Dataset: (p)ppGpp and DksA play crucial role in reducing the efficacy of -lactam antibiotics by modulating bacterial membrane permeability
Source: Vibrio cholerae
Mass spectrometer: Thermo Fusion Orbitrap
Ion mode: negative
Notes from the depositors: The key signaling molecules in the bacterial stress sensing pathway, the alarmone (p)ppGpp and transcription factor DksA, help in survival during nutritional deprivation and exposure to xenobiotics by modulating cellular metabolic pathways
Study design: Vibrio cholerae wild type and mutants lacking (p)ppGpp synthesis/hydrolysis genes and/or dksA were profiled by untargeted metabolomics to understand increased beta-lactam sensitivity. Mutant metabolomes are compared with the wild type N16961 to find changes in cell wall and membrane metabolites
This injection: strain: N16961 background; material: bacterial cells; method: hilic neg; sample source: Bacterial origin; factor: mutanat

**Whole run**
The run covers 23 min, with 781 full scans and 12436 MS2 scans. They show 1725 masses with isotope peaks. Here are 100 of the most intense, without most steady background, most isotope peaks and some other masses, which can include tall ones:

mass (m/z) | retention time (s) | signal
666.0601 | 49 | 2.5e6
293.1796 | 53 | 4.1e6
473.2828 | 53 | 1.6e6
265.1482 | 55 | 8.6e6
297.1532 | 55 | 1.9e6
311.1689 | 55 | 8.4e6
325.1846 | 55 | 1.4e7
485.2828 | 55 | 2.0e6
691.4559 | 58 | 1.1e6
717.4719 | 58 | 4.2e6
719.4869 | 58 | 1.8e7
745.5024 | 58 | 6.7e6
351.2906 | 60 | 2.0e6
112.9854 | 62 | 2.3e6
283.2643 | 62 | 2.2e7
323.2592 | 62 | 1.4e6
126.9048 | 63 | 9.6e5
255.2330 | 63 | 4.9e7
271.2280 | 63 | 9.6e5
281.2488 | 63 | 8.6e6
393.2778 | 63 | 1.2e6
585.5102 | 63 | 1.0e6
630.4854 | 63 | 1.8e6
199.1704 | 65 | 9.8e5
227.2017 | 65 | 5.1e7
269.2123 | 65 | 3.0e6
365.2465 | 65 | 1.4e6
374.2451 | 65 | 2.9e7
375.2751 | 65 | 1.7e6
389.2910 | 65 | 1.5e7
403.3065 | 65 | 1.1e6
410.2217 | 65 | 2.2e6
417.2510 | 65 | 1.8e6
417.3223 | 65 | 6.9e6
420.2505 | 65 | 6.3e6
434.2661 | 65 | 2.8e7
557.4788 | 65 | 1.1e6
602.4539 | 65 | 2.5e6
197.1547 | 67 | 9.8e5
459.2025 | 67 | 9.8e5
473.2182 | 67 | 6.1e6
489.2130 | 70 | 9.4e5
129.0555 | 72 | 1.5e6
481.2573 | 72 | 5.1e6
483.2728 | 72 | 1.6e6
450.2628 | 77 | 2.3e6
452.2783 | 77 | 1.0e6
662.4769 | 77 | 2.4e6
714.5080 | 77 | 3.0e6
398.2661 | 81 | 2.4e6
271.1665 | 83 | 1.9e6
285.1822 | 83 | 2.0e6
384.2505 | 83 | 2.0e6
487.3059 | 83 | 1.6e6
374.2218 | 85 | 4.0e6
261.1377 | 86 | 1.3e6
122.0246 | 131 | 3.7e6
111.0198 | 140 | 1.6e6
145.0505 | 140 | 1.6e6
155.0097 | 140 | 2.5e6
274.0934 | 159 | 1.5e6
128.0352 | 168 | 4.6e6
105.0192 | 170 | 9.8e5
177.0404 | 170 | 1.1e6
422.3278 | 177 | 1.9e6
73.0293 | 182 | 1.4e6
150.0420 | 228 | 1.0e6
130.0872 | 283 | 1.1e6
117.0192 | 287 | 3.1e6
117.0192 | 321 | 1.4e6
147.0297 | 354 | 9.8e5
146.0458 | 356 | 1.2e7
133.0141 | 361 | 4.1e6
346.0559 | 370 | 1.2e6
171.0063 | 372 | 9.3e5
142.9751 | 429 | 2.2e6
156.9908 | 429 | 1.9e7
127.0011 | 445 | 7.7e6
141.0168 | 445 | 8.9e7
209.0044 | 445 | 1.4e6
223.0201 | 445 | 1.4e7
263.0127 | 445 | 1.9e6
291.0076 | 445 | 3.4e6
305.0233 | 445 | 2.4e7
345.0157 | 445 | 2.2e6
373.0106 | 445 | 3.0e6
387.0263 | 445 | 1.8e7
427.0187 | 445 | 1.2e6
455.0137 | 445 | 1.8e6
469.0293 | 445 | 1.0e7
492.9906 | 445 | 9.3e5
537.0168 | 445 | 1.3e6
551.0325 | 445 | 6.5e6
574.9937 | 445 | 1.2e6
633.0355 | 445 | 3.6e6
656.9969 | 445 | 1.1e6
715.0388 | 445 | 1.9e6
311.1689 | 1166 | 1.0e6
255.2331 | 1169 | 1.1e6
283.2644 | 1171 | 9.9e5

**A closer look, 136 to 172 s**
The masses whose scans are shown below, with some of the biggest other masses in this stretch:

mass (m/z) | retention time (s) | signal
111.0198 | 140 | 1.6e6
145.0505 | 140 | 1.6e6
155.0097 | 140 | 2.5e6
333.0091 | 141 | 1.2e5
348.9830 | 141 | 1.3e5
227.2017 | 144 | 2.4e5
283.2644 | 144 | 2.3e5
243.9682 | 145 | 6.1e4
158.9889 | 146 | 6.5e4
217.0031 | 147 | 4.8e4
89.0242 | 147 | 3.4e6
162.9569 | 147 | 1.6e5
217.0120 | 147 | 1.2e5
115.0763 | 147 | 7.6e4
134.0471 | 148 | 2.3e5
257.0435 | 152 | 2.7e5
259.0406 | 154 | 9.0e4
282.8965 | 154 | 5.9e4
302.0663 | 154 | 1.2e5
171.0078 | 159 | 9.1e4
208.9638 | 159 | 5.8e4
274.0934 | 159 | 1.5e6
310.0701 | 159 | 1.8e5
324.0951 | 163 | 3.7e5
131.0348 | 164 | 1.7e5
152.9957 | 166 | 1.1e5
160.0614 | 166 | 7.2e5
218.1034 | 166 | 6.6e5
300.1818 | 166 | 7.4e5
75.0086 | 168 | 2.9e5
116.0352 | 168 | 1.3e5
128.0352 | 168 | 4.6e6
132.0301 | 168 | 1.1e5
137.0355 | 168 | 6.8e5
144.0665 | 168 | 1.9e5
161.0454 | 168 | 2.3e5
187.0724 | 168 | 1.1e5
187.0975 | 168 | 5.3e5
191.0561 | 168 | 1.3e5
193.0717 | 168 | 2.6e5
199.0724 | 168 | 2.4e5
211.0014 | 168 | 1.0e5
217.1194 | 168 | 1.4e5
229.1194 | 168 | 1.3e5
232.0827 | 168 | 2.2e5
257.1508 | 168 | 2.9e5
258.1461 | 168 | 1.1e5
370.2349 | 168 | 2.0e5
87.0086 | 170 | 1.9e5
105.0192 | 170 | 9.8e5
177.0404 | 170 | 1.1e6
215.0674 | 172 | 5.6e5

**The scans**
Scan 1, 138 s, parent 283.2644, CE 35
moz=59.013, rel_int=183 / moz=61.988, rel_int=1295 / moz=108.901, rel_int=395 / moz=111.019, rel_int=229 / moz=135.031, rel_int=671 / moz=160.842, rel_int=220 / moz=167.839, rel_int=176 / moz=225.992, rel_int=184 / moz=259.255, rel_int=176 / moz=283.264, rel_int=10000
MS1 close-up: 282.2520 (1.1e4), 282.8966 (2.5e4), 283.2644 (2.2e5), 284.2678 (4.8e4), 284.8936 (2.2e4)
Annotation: Ion formula probably C18H35O2-.

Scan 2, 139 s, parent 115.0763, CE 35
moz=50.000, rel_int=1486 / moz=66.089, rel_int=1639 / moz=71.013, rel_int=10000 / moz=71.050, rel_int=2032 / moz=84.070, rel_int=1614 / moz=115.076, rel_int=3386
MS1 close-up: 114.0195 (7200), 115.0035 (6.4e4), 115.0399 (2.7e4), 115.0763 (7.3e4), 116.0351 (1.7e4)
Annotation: Ion C6H11O2-, likely [M-H]- of C6H12O2; structure open. The spectrum may be mixed.
Fragment ions:
- 115.076 precursor
- 71.050 C4H7O- loss of C2H4O
- 71.013 C3H3O2- loss of C3H8

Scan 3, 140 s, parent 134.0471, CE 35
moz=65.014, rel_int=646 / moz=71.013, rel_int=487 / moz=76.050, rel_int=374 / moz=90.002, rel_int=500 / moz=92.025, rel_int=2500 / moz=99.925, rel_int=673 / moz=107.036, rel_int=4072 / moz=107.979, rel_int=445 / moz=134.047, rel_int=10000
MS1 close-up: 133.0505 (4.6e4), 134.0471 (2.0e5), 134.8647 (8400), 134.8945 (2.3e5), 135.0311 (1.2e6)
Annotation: Likely Adenine, Nc1nc[nH]c2ncnc1-2 (C5H5N5, [M-H]-).
Structure candidates for C5H5N5 [M-H]-, most likely first:
- Adenine, Nc1nc[nH]c2ncnc1-2: 73%
- not listed: 27%
Fragment ions:
- 134.047 precursor
- 107.036 C4H3N4- loss of HCN
- 92.025 C4H2N3- loss of CH2N2
- 65.014 C3HN2- loss of C2H3N3

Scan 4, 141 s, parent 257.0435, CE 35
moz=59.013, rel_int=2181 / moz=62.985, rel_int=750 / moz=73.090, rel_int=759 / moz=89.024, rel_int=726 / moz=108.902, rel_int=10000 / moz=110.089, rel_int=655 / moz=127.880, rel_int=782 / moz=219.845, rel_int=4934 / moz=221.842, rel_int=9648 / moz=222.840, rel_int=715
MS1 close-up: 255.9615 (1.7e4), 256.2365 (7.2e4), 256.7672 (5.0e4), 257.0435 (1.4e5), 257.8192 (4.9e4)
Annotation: Likely inorganic or metal-containing ion.

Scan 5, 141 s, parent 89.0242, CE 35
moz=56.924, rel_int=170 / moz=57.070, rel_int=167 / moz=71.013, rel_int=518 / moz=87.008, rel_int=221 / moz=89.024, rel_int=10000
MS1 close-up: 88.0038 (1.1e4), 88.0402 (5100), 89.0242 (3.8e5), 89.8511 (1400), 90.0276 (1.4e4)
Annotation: Ion C3H5O3-, likely [M-H]- of C3H6O3; structure open.

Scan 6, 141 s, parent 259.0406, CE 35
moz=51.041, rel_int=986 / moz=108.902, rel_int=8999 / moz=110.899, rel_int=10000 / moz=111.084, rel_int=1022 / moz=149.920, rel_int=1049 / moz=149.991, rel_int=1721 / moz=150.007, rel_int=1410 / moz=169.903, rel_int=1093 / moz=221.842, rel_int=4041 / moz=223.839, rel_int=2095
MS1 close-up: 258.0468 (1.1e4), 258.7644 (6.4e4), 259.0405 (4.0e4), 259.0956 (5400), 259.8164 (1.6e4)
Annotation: Likely inorganic or metal-containing ion. The spectrum may be mixed.

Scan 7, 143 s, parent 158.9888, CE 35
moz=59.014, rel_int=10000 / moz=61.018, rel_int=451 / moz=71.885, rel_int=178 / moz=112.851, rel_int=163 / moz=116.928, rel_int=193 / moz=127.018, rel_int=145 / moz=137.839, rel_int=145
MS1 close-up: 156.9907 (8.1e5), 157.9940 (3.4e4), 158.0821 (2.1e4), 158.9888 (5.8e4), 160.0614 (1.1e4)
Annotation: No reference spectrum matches. Tentative formulas, best first: C3H8ClO3S- 0.10.

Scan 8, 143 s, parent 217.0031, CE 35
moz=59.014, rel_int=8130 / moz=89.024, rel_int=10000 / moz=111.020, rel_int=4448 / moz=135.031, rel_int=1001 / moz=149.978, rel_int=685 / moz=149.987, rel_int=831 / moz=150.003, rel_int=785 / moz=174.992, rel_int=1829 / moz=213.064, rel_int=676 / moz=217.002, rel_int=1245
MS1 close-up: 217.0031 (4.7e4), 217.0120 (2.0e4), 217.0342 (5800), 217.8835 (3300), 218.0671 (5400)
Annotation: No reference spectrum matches. Tentative formulas, best first: C5H5N4O4S- 0.10. Mass differences fit C2H2O to 174.992.

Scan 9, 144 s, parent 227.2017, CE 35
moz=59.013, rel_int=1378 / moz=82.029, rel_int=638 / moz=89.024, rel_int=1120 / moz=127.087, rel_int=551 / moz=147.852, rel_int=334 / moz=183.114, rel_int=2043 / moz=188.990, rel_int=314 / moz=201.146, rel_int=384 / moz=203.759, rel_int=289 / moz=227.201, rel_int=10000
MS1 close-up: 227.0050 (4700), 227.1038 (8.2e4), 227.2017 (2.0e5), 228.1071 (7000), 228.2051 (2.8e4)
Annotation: Ion C14H27O2-, likely [M-H]- of C14H28O2; structure open.

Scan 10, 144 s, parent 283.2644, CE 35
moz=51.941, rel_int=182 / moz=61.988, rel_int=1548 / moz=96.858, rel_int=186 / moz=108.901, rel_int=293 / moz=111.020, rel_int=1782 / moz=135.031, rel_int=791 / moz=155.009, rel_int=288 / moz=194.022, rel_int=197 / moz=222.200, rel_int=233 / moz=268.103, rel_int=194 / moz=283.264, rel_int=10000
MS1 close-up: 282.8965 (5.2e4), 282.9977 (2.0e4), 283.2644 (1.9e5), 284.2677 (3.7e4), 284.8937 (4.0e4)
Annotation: Ion formula probably C18H35O2-.

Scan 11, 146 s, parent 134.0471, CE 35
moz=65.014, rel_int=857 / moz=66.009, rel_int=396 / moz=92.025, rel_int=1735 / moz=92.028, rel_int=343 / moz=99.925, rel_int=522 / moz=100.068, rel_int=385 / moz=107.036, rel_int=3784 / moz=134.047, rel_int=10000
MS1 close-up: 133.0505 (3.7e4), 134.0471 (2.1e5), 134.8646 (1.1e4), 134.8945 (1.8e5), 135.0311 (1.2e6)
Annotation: Neutral formula C5H5N5 ([M-H]-); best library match Adenine, SMILES Nc1ncnc2nc[nH]c12. Compound class: Organoheterocyclic compounds / Imidazopyrimidines.
Fragment ions:
- 134.047 precursor
- 107.036 C4H3N4- loss of HCN
- 92.025 C4H2N3- loss of CH2N2
- 65.014 C3HN2- loss of C2H3N3

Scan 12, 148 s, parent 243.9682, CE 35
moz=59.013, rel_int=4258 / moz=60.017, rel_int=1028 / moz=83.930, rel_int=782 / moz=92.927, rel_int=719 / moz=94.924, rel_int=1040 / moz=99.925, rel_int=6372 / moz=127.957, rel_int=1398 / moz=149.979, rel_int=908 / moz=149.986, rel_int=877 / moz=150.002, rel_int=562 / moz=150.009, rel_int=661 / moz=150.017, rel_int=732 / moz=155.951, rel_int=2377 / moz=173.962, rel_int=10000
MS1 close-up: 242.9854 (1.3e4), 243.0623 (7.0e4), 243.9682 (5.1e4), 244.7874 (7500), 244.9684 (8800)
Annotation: Likely inorganic or metal-containing ion.

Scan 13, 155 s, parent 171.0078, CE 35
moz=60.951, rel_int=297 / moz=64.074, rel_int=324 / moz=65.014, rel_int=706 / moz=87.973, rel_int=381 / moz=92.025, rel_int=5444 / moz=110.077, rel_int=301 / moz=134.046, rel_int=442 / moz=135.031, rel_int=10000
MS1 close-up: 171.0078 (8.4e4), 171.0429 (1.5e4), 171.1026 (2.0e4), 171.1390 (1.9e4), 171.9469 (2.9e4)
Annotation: Composition C5H4ClN4O-; not identified further.
Fragment ions:
- 135.031 C5H3N4O- loss of HCl
- 92.025 C4H2N3- loss of CH2ClNO
- 65.014 C3HN2- loss of C2H3ClN2O

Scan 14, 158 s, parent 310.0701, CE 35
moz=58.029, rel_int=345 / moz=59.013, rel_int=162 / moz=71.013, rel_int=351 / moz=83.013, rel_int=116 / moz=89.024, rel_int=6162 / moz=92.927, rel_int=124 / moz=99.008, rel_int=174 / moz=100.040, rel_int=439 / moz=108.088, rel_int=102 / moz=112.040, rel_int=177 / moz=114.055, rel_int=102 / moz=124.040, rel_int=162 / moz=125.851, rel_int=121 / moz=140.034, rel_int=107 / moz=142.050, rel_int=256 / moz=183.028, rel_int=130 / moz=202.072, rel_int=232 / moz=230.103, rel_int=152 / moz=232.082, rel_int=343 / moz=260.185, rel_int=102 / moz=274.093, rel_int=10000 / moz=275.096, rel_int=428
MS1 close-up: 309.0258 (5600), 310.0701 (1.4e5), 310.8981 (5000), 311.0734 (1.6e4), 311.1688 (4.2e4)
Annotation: Ion C11H17ClNO7-, likely [M+Cl]- of C11H17NO7; structure open.
Structure candidates for C11H17NO7 [M+Cl]-, most likely first:
- CC(O)=NC1C2OCC(O2)C(O)C1OC(C)C(=O)O: 48%
- CC(=O)NC1C2COC(O2)C(O)C1OC(C)C(=O)O: 3%
- not listed: 49%
Fragment ions:
- 274.093 C11H16NO7- loss of HCl
- 100.040 C4H6NO2-
- 89.024 C3H5O3-

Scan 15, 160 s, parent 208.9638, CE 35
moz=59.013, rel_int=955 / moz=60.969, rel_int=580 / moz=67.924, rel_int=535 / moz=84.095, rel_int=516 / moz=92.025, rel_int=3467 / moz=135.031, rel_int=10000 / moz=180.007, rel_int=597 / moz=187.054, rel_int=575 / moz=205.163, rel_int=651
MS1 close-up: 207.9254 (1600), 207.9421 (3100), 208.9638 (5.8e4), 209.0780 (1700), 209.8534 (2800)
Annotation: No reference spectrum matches. No confident formula.

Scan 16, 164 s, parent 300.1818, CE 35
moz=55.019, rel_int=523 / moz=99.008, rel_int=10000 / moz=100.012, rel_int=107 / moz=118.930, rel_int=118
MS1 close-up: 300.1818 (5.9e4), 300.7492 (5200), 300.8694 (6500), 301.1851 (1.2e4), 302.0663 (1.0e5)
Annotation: Ion C15H26NO5-, likely [M-H]- of C15H27NO5; structure open.
Fragment ions:
- 99.008 C4H3O3-
- 55.019 C3H3O-

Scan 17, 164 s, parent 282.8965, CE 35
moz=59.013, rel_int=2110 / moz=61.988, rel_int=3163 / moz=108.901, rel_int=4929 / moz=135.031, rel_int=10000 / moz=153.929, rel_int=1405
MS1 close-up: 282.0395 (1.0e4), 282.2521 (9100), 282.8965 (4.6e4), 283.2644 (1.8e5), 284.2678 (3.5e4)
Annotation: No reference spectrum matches. No confident formula. The spectrum may be mixed.

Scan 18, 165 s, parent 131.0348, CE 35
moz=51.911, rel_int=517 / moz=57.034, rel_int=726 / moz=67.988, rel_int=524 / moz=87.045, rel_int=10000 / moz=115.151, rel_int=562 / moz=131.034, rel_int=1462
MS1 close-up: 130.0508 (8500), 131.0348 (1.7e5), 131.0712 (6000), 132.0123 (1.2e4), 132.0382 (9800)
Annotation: Composition C5H7O4-; not identified further.
Structure candidates for C5H8O4 [M-H]-, most likely first:
- 2-hydroxy-2-methyl-3-oxobutanoic acid, CC(=O)C(C)(O)C(=O)O: 13%
- Dimethylmalonic acid, CC(C)(C(=O)O)C(=O)O: 11%
- not listed: 76%
Fragment ions:
- 131.034 precursor
- 87.045 C4H7O2- loss of CO2
- 57.034 C3H5O- loss of C2H2O3

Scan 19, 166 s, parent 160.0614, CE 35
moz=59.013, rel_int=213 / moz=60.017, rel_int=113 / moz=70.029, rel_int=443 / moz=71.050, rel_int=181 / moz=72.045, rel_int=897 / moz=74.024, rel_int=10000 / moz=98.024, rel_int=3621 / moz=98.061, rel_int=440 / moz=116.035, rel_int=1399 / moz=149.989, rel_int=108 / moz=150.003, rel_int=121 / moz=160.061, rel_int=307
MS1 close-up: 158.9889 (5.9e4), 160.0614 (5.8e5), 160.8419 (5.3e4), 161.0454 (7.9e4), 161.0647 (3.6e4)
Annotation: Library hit: CC(=O)NC(C(=O)O)C(C)O; C6H11NO4; [M-H]-.
Fragment ions:
- 160.061 precursor
- 116.035 C4H6NO3- loss of C2H4O
- 98.024 C4H4NO2- loss of C2H6O2
- 74.024 C2H4NO2- glycinate
- 72.045 C3H6NO- loss of C3H4O3
- 71.050 C4H7O- loss of C2H3NO3
- 70.029 C3H4NO- loss of C3H6O3

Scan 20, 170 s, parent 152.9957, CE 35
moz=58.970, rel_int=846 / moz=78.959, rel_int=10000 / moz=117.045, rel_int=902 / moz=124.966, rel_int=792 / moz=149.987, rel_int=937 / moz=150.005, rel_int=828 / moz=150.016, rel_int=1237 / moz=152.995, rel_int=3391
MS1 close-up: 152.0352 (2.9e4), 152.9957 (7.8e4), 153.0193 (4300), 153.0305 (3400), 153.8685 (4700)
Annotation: Composition C3H6O5P-; not identified further.
Fragment ions:
- 152.995 precursor
- 78.959 O3P- loss of C3H6O2

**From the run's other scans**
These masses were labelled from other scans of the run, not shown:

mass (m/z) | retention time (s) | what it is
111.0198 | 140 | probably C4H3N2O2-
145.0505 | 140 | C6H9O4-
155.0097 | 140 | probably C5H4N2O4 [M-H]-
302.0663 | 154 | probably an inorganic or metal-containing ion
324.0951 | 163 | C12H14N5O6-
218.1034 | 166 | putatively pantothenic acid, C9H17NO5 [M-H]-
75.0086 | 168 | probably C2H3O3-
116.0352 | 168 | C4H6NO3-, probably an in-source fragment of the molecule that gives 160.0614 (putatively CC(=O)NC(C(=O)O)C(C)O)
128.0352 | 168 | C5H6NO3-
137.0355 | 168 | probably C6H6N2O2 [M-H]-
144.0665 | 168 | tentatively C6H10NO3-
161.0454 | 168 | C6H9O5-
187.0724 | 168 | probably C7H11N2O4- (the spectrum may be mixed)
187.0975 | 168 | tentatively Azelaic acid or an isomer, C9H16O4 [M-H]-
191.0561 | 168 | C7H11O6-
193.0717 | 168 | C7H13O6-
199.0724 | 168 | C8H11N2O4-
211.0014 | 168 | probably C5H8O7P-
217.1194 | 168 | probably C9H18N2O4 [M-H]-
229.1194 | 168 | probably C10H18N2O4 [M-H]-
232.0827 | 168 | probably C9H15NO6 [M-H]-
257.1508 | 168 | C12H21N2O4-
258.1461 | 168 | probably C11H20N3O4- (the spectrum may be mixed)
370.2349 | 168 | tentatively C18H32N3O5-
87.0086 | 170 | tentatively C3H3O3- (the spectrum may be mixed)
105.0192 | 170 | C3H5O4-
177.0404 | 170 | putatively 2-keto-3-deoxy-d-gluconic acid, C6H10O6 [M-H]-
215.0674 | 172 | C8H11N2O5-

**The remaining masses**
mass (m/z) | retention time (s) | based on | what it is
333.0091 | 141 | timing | probably [2M+Na-2H]- of the molecule that gives 155.0097 (C5H4N2O4)
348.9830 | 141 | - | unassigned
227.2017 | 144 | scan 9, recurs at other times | probably C14H28O2 [M-H]- (perhaps background, or a peak's tail)
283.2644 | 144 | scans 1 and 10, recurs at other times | tentatively C18H35O2- (perhaps background, or a peak's tail)
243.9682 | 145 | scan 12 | probably an inorganic or metal-containing ion
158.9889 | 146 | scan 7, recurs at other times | unassigned (perhaps background, or a peak's tail)
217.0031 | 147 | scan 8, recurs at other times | unassigned (perhaps background, or a peak's tail)
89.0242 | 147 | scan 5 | probably C3H6O3 [M-H]-
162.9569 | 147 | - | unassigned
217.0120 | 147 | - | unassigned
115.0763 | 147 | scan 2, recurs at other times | probably C6H12O2 [M-H]- (the spectrum may be mixed) (perhaps background, or a peak's tail)
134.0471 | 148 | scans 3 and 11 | likely Adenine, C5H5N5 [M-H]-
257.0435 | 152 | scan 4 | probably an inorganic or metal-containing ion
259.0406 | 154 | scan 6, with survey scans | probably an isotope peak of 257.0435
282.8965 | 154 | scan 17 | unassigned
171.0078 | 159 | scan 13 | C5H4ClN4O-
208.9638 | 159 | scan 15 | unassigned
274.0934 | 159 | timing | probably [M-H]- of the molecule that gives 310.0701 (C11H17NO7)
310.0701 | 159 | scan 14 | probably C11H17NO7 [M+Cl]-
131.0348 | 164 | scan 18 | C5H7O4-
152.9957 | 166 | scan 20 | C3H6O5P-
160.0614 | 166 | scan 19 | putatively CC(=O)NC(C(=O)O)C(C)O, C6H11NO4 [M-H]-
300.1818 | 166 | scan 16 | probably C15H27NO5 [M-H]-
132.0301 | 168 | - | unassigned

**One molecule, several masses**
- At 140 s, 2 masses probably come from one molecule, C5H4N2O4: 155.0097 [M-H]- and 333.0091 [2M+Na-2H]-.
- At 159 s, 2 masses probably come from one molecule, C11H17NO7: 310.0701 [M+Cl]- and 274.0934 [M-H]-.
- At 166 s, 2 masses probably come from one molecule, putatively CC(=O)NC(C(=O)O)C(C)O (C6H11NO4): 160.0614 [M-H]- and 116.0352 fragment.